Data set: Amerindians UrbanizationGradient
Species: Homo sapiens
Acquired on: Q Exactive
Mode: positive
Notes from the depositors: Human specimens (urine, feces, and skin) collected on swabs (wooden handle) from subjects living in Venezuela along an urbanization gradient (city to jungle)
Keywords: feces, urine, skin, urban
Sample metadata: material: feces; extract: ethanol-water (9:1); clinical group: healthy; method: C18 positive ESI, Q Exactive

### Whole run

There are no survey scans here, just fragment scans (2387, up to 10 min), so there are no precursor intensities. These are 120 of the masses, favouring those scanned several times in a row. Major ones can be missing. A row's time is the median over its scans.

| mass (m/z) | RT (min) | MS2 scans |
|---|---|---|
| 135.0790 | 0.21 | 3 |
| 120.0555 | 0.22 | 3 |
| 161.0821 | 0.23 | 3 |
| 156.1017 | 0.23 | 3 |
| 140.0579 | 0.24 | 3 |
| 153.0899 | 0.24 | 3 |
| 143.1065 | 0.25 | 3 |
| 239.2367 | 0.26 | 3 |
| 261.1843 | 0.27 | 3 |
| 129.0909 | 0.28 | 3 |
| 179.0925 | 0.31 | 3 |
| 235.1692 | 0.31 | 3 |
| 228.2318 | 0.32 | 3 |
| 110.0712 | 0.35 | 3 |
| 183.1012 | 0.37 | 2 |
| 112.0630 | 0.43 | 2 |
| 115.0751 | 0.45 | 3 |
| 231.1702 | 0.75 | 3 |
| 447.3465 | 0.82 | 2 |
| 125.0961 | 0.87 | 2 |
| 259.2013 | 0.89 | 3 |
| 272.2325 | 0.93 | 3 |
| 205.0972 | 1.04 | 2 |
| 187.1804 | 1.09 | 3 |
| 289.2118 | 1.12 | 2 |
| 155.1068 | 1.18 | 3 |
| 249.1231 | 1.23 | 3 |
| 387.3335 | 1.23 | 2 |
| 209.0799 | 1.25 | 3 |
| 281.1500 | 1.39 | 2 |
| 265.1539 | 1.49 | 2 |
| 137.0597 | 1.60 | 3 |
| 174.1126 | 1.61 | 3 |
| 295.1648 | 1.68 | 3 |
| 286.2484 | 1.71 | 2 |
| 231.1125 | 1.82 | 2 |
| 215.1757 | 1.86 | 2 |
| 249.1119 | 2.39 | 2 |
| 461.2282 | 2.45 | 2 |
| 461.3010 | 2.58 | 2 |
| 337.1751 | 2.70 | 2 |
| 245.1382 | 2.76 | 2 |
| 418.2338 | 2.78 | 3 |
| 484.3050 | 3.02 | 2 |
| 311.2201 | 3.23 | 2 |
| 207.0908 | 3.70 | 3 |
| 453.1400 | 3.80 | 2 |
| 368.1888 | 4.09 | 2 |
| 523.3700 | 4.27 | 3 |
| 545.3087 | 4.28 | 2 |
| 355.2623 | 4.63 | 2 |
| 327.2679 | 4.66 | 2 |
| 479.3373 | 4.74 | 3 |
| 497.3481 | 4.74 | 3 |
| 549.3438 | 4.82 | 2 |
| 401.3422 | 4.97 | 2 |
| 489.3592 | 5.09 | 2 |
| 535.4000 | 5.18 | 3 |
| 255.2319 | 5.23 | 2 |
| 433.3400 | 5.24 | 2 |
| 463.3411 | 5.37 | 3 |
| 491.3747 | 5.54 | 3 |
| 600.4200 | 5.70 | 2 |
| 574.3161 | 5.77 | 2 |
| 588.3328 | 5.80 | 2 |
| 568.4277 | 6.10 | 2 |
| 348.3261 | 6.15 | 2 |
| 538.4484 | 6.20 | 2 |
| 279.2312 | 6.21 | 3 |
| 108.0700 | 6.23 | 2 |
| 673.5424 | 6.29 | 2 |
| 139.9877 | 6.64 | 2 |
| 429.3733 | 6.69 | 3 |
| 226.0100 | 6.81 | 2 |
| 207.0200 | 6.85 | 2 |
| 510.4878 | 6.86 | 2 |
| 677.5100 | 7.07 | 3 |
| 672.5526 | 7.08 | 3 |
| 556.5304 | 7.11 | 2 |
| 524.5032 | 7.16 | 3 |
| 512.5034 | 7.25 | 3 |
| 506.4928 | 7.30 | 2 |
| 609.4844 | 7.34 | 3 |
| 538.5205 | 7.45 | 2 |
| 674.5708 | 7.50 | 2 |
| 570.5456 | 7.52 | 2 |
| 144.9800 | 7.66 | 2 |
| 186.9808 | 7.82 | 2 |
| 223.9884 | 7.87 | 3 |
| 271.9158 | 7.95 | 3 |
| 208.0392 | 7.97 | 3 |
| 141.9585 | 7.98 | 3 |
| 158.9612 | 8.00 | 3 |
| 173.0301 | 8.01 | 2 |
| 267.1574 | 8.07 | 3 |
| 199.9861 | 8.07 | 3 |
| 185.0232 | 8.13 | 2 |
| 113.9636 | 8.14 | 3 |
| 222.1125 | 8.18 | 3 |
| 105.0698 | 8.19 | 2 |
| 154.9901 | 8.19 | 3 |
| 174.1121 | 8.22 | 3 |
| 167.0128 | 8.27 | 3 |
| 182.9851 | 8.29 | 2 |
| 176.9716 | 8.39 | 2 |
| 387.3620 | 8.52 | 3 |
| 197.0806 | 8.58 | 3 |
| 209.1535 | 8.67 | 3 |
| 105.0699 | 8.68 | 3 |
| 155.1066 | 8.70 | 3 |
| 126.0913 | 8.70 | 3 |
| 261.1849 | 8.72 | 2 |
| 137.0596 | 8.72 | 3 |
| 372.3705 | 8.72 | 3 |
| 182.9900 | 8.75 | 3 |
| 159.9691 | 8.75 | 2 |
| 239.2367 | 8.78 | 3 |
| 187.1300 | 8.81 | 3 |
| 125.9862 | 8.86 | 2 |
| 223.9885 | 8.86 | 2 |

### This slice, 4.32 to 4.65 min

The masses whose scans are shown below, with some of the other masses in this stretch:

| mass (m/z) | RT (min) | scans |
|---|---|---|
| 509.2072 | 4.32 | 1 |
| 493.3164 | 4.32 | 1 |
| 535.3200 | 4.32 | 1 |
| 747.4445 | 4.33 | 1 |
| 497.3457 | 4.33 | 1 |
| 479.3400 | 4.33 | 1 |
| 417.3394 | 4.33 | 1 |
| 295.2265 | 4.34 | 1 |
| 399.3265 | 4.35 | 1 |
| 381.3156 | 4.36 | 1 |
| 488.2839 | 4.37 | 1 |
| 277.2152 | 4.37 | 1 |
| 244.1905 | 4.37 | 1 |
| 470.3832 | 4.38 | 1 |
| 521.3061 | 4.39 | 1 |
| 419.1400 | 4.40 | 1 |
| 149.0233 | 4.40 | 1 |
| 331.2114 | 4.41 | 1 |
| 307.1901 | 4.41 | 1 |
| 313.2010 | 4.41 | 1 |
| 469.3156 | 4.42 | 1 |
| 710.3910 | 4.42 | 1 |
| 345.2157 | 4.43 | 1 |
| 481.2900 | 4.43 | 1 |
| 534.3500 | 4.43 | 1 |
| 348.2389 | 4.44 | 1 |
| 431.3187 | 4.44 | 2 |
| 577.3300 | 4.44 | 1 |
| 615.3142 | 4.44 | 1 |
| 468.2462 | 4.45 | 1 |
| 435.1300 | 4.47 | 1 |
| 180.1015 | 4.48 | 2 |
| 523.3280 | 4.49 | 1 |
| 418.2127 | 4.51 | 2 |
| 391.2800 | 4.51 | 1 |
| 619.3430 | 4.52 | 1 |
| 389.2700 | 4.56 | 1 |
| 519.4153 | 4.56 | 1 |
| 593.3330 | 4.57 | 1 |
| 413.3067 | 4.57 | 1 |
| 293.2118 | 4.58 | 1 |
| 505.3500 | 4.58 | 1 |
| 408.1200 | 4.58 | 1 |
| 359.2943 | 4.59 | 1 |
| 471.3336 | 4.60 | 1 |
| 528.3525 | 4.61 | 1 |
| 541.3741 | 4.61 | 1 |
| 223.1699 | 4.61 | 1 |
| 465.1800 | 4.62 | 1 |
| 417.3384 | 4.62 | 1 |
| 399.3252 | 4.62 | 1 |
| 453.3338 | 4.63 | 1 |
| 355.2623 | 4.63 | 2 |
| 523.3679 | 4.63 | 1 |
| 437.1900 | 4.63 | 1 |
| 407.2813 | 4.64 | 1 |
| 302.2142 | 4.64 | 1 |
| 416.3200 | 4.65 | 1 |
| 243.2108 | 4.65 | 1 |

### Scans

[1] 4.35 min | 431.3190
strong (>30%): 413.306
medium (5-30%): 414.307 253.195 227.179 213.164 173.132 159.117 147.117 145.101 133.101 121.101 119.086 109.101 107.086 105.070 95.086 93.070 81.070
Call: The ion is C27H43O4+. Likely class: Steroids and steroid derivatives.

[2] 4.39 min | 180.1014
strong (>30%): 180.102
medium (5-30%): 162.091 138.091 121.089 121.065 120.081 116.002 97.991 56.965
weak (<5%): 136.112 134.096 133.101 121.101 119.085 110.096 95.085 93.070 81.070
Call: The ion is C10H14NO2+.

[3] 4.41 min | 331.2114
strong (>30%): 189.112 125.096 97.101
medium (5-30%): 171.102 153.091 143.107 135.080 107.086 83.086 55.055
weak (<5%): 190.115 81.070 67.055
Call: Ion C17H31O6+, likely [M+H]+ of C17H30O6; structure open.
Possible structures for C17H30O6 [M+H]+ (probability): 0.10 O=C(O)CCCCCCCOC(=O)CCCCCCCC(=O)O (in silico); 0.90 not listed

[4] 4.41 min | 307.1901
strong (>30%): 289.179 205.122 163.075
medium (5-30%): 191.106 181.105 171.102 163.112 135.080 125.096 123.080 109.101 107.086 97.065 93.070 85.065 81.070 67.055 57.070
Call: The ion is C18H27O4+.

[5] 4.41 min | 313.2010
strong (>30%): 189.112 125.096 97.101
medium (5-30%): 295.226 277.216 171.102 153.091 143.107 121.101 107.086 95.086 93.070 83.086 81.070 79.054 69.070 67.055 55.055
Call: Appears at about the same time as scan 3, and the two masses fit one molecule, C17H30O6, as [M+H]+ there and [M+H-H2O]+ here. So this ion is probably C17H29O5+.

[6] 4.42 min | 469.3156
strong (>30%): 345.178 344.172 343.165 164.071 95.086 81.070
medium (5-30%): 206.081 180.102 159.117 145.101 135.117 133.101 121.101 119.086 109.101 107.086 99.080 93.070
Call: Ion formula probably C26H45O7+. This ion alone may not settle the call.

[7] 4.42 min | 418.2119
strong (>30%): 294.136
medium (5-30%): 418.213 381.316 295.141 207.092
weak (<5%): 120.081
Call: Ion C25H28N3O3+, likely [M+H]+ of C25H27N3O3; structure open. This scan alone may not settle the call.

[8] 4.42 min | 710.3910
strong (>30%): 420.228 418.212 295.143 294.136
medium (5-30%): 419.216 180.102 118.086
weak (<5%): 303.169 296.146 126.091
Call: Ion formula probably C41H52N5O6+.

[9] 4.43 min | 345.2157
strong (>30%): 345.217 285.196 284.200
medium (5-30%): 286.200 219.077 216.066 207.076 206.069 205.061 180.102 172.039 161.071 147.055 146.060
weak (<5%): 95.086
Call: Ion C20H29N2O3+, likely [M+H]+ of C20H28N2O3; structure open.

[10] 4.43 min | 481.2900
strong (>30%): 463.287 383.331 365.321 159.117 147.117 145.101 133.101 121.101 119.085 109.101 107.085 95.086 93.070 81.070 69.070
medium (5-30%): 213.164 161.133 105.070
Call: Ion formula probably C28H42NaO5+. This ion alone may not settle the call.

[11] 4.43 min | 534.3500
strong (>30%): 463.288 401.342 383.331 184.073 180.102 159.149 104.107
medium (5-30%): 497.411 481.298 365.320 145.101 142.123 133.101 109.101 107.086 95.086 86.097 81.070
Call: By mass alone: 109.101 C8H13+, 104.107 C5H14NO+, 95.086 C7H11+, 86.097 C5H12N+, 81.070 C6H9+. Often a marker: 104.107 (choline); isomers are possible.

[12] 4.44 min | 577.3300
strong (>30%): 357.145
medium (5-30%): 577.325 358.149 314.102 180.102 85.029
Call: Ranked ion formulas (unconfirmed): C31H49N2O6S+ 0.09. By mass alone: 85.029 C4H5O2+.

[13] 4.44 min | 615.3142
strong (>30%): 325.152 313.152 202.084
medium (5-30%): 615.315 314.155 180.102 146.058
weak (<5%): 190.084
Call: Likely Urobilinogen, CCC1=C(C)C(Cc2[nH]c(Cc3[nH]c(CC4NC(=O)C(C)=C4CC)c(C)c3CCC(=O)O)c(CCC(=O)O)c2C)NC1=O (C33H44N4O6, [M+Na]+). Likely class: Tetrapyrroles and derivatives.
Possible structures for C33H44N4O6 [M+Na]+ (probability): 0.73 Urobilinogen, CCC1=C(C)C(Cc2[nH]c(Cc3[nH]c(CC4NC(=O)C(C)=C4CC)c(C)c3CCC(=O)O)c(CCC(=O)O)c2C)NC1=O; 0.08 CCC1=C(C)C(Cc2[nH]c(Cc3[nH]c(CC4NC(=O)C(CC)=C4C)c(C)c3CCC(=O)O)c(CCC(=O)O)c2C)NC1=O; 0.19 not listed

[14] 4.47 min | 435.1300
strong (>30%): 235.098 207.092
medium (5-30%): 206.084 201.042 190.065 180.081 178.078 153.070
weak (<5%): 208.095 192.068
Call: Ion C22H20ClN6O2+, likely [M+H]+ of C22H19ClN6O2; structure open.

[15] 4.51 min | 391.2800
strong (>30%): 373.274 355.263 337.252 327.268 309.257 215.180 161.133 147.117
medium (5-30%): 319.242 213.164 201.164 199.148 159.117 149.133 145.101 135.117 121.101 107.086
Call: By mass alone: 161.133 C12H17+, 159.117 C12H15+, 147.117 C11H15+, 145.101 C11H13+, 107.086 C8H11+.

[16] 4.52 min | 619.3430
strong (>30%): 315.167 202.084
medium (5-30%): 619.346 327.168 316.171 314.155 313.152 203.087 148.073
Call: Likely Stercobilinogen, CCC1C(=O)NC(Cc2[nH]c(Cc3[nH]c(CC4NC(=O)C(C)C4CC)c(C)c3CCC(=O)O)c(CCC(=O)O)c2C)C1C (C33H48N4O6, [M+Na]+).
Possible structures for C33H48N4O6 [M+Na]+ (probability): 0.77 Stercobilinogen, CCC1C(=O)NC(Cc2[nH]c(Cc3[nH]c(CC4NC(=O)C(C)C4CC)c(C)c3CCC(=O)O)c(CCC(=O)O)c2C)C1C; 0.23 not listed

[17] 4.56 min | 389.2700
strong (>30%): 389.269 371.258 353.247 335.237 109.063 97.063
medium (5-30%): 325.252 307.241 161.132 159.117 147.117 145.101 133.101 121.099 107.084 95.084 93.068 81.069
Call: The ion is C24H37O4+. Likely class: Steroids and steroid derivatives.

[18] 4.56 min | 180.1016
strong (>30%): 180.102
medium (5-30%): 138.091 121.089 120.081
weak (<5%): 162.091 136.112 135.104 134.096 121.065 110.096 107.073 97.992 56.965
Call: The ion is C10H14NO2+.

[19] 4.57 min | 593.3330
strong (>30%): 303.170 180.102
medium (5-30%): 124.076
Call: Likely Urobilinogen, CCC1=C(C)C(Cc2[nH]c(Cc3[nH]c(CC4NC(=O)C(C)=C4CC)c(C)c3CCC(=O)O)c(CCC(=O)O)c2C)NC1=O (C33H44N4O6, [M+H]+). Likely class: Tetrapyrroles and derivatives.
Possible structures for C33H44N4O6 [M+H]+ (probability): 0.70 Urobilinogen, CCC1=C(C)C(Cc2[nH]c(Cc3[nH]c(CC4NC(=O)C(C)=C4CC)c(C)c3CCC(=O)O)c(CCC(=O)O)c2C)NC1=O; 0.06 CCC1=C(C)C(Cc2[nH]c(Cc3[nH]c(CC4NC(=O)C(CC)=C4C)c(C)c3CCC(=O)O)c(CCC(=O)O)c2C)NC1=O; 0.24 not listed

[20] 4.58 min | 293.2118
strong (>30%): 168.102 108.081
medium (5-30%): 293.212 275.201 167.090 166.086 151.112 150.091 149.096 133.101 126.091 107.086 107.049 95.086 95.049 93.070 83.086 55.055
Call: The ion is C18H29O3+. Much of the strong signal is not assigned to this ion.

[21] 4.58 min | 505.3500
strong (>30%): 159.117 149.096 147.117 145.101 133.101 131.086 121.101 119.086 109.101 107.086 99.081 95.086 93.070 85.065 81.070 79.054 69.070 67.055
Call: The ion is C30H49O6+.

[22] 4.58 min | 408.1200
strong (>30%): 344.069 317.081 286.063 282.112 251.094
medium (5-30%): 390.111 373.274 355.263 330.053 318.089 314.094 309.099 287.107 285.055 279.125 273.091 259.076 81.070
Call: Ion C20H23ClNO6+, likely [M+H]+ of C20H22ClNO6; structure open.
Possible structures for C20H22ClNO6 [M+H]+ (probability): 0.15 CCOC(=O)C1C2=COCCN2C(C)=C(C(=O)OC)C1(O)c1ccccc1Cl (in silico); 0.85 not listed

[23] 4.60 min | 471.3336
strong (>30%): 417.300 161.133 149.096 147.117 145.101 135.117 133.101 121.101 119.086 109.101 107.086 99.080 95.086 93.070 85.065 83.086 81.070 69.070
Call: Ranked ion formulas (unconfirmed): C26H47O7+ 0.10. By mass alone: 133.101 C10H13+, 109.101 C8H13+, 107.086 C8H11+, 95.086 C7H11+, 81.070 C6H9+.

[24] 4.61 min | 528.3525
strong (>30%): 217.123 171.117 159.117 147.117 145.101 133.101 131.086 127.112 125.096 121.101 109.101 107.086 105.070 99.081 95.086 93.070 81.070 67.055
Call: Ion formula probably C28H50NO8+. This scan alone may not settle the call.

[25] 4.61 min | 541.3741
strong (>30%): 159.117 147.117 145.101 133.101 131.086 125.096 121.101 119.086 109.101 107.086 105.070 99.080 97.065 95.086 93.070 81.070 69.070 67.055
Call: Ranked ion formulas (unconfirmed): C30H53O8+ 0.42. By mass alone: 109.101 C8H13+, 107.086 C8H11+, 95.086 C7H11+, 81.070 C6H9+, 69.070 C5H9+.

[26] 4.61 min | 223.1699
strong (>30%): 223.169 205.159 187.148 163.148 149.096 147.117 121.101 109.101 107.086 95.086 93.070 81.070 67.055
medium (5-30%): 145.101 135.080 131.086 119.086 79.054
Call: The ion is C14H23O2+.

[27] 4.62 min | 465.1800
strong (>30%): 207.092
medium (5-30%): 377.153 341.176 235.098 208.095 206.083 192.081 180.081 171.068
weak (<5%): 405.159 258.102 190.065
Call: C24H25ClN6O2, [M+H]+: CCCCc1nc(Cl)c(COC(C)=O)n1Cc1ccc(-c2ccccc2-c2nnn[nH]2)cc1 or an isomer (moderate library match).

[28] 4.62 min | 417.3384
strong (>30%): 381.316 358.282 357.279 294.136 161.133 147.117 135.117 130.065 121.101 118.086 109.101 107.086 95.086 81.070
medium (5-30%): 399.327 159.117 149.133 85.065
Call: The ion is C27H45O3+. Likely class: Steroids and steroid derivatives.
Possible structures for C27H44O3 [M+H]+ (probability): 0.11 Secalciferol, C=C1CCC(O)CC1=CC=C1CCCC2(C)C1CCC2C(C)CCC(O)C(C)(C)O; 0.04 epoxy-7alpha-hydroxycholesterol, CC(CCC1OC1(C)C)C1CCC2C3C(O)C=C4CC(O)CCC4(C)C3CCC12C; 0.03 Calcitriol, C=C1C(=CC=C2CCCC3(C)C2CCC3C(C)CCCC(C)(C)O)CC(O)CC1O; 0.82 not listed

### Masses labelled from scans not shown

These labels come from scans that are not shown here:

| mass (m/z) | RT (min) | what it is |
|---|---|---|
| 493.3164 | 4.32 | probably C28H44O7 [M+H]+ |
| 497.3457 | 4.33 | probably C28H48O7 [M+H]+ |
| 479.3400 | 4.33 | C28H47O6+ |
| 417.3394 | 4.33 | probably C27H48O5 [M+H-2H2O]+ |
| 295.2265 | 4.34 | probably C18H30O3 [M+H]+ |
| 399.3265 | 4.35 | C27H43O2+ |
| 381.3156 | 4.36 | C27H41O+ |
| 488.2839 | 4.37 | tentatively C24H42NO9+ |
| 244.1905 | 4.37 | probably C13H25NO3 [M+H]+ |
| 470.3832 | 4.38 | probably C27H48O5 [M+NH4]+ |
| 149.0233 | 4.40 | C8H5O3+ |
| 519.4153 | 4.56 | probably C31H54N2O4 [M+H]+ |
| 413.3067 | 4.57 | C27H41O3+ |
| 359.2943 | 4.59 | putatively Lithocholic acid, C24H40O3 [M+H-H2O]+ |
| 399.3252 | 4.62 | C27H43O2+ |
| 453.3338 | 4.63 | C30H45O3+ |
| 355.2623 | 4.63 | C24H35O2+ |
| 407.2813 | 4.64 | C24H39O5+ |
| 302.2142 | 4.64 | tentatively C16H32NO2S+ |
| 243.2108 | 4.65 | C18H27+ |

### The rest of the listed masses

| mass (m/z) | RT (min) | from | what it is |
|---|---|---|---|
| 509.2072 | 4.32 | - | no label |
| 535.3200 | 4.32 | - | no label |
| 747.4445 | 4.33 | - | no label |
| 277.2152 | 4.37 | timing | probably [M+H-H2O]+ of the molecule that gives 295.2265 (C18H30O3) |
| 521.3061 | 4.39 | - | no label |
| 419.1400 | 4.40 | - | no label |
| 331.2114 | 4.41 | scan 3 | probably C17H30O6 [M+H]+ |
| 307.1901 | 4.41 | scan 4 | C18H27O4+ |
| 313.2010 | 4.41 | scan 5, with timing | probably [M+H-H2O]+ of the molecule that gives 331.2114 (C17H30O6) |
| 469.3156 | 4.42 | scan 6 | tentatively C26H45O7+ |
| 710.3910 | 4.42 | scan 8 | tentatively C41H52N5O6+ |
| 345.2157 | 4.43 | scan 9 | probably C20H28N2O3 [M+H]+ |
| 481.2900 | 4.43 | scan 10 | tentatively C28H42NaO5+ |
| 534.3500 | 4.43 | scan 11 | no label |
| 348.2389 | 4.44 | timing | probably [M+NH4]+ of the molecule that gives 331.2114 (C17H30O6) |
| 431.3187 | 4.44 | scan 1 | C27H43O4+ |
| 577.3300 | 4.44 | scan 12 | no label |
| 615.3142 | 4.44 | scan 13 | likely Urobilinogen, C33H44N4O6 [M+Na]+ |
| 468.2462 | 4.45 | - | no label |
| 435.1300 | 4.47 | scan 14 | probably C22H19ClN6O2 [M+H]+ |
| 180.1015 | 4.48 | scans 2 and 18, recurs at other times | C10H14NO2+ (perhaps background, or a peak's tail) |
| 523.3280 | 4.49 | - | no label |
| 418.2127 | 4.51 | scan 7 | probably C25H27N3O3 [M+H]+ |
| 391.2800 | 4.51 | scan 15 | no label |
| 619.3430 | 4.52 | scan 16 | likely Stercobilinogen, C33H48N4O6 [M+Na]+ |
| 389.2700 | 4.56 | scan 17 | C24H37O4+ |
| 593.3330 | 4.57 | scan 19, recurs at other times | likely Urobilinogen, C33H44N4O6 [M+H]+ (perhaps background, or a peak's tail) |
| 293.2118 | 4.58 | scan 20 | probably C18H29O3+ (the spectrum may be mixed) |
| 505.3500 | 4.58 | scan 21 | C30H49O6+ |
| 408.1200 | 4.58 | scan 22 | probably C20H22ClNO6 [M+H]+ |
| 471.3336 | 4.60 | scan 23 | no label |
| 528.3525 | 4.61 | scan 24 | tentatively C28H50NO8+ |
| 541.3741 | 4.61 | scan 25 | no label |
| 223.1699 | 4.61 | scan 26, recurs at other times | C14H23O2+ (perhaps background, or a peak's tail) |
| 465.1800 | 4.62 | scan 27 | tentatively CCCCc1nc(Cl)c(COC(C)=O)n1Cc1ccc(-c2ccccc2-c2nnn[nH]2)cc1 or an isomer, C24H25ClN6O2 [M+H]+ |
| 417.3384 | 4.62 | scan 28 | C27H45O3+ |
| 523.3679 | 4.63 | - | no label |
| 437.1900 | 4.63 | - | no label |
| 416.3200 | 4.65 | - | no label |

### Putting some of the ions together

- At 4.34 min, 2 masses probably come from one molecule, C18H30O3: 295.2265 [M+H]+ and 277.2152 [M+H-H2O]+.
- At 4.41 min, 3 masses probably come from one molecule, C17H30O6: 331.2114 [M+H]+, 348.2389 [M+NH4]+ and 313.2010 [M+H-H2O]+.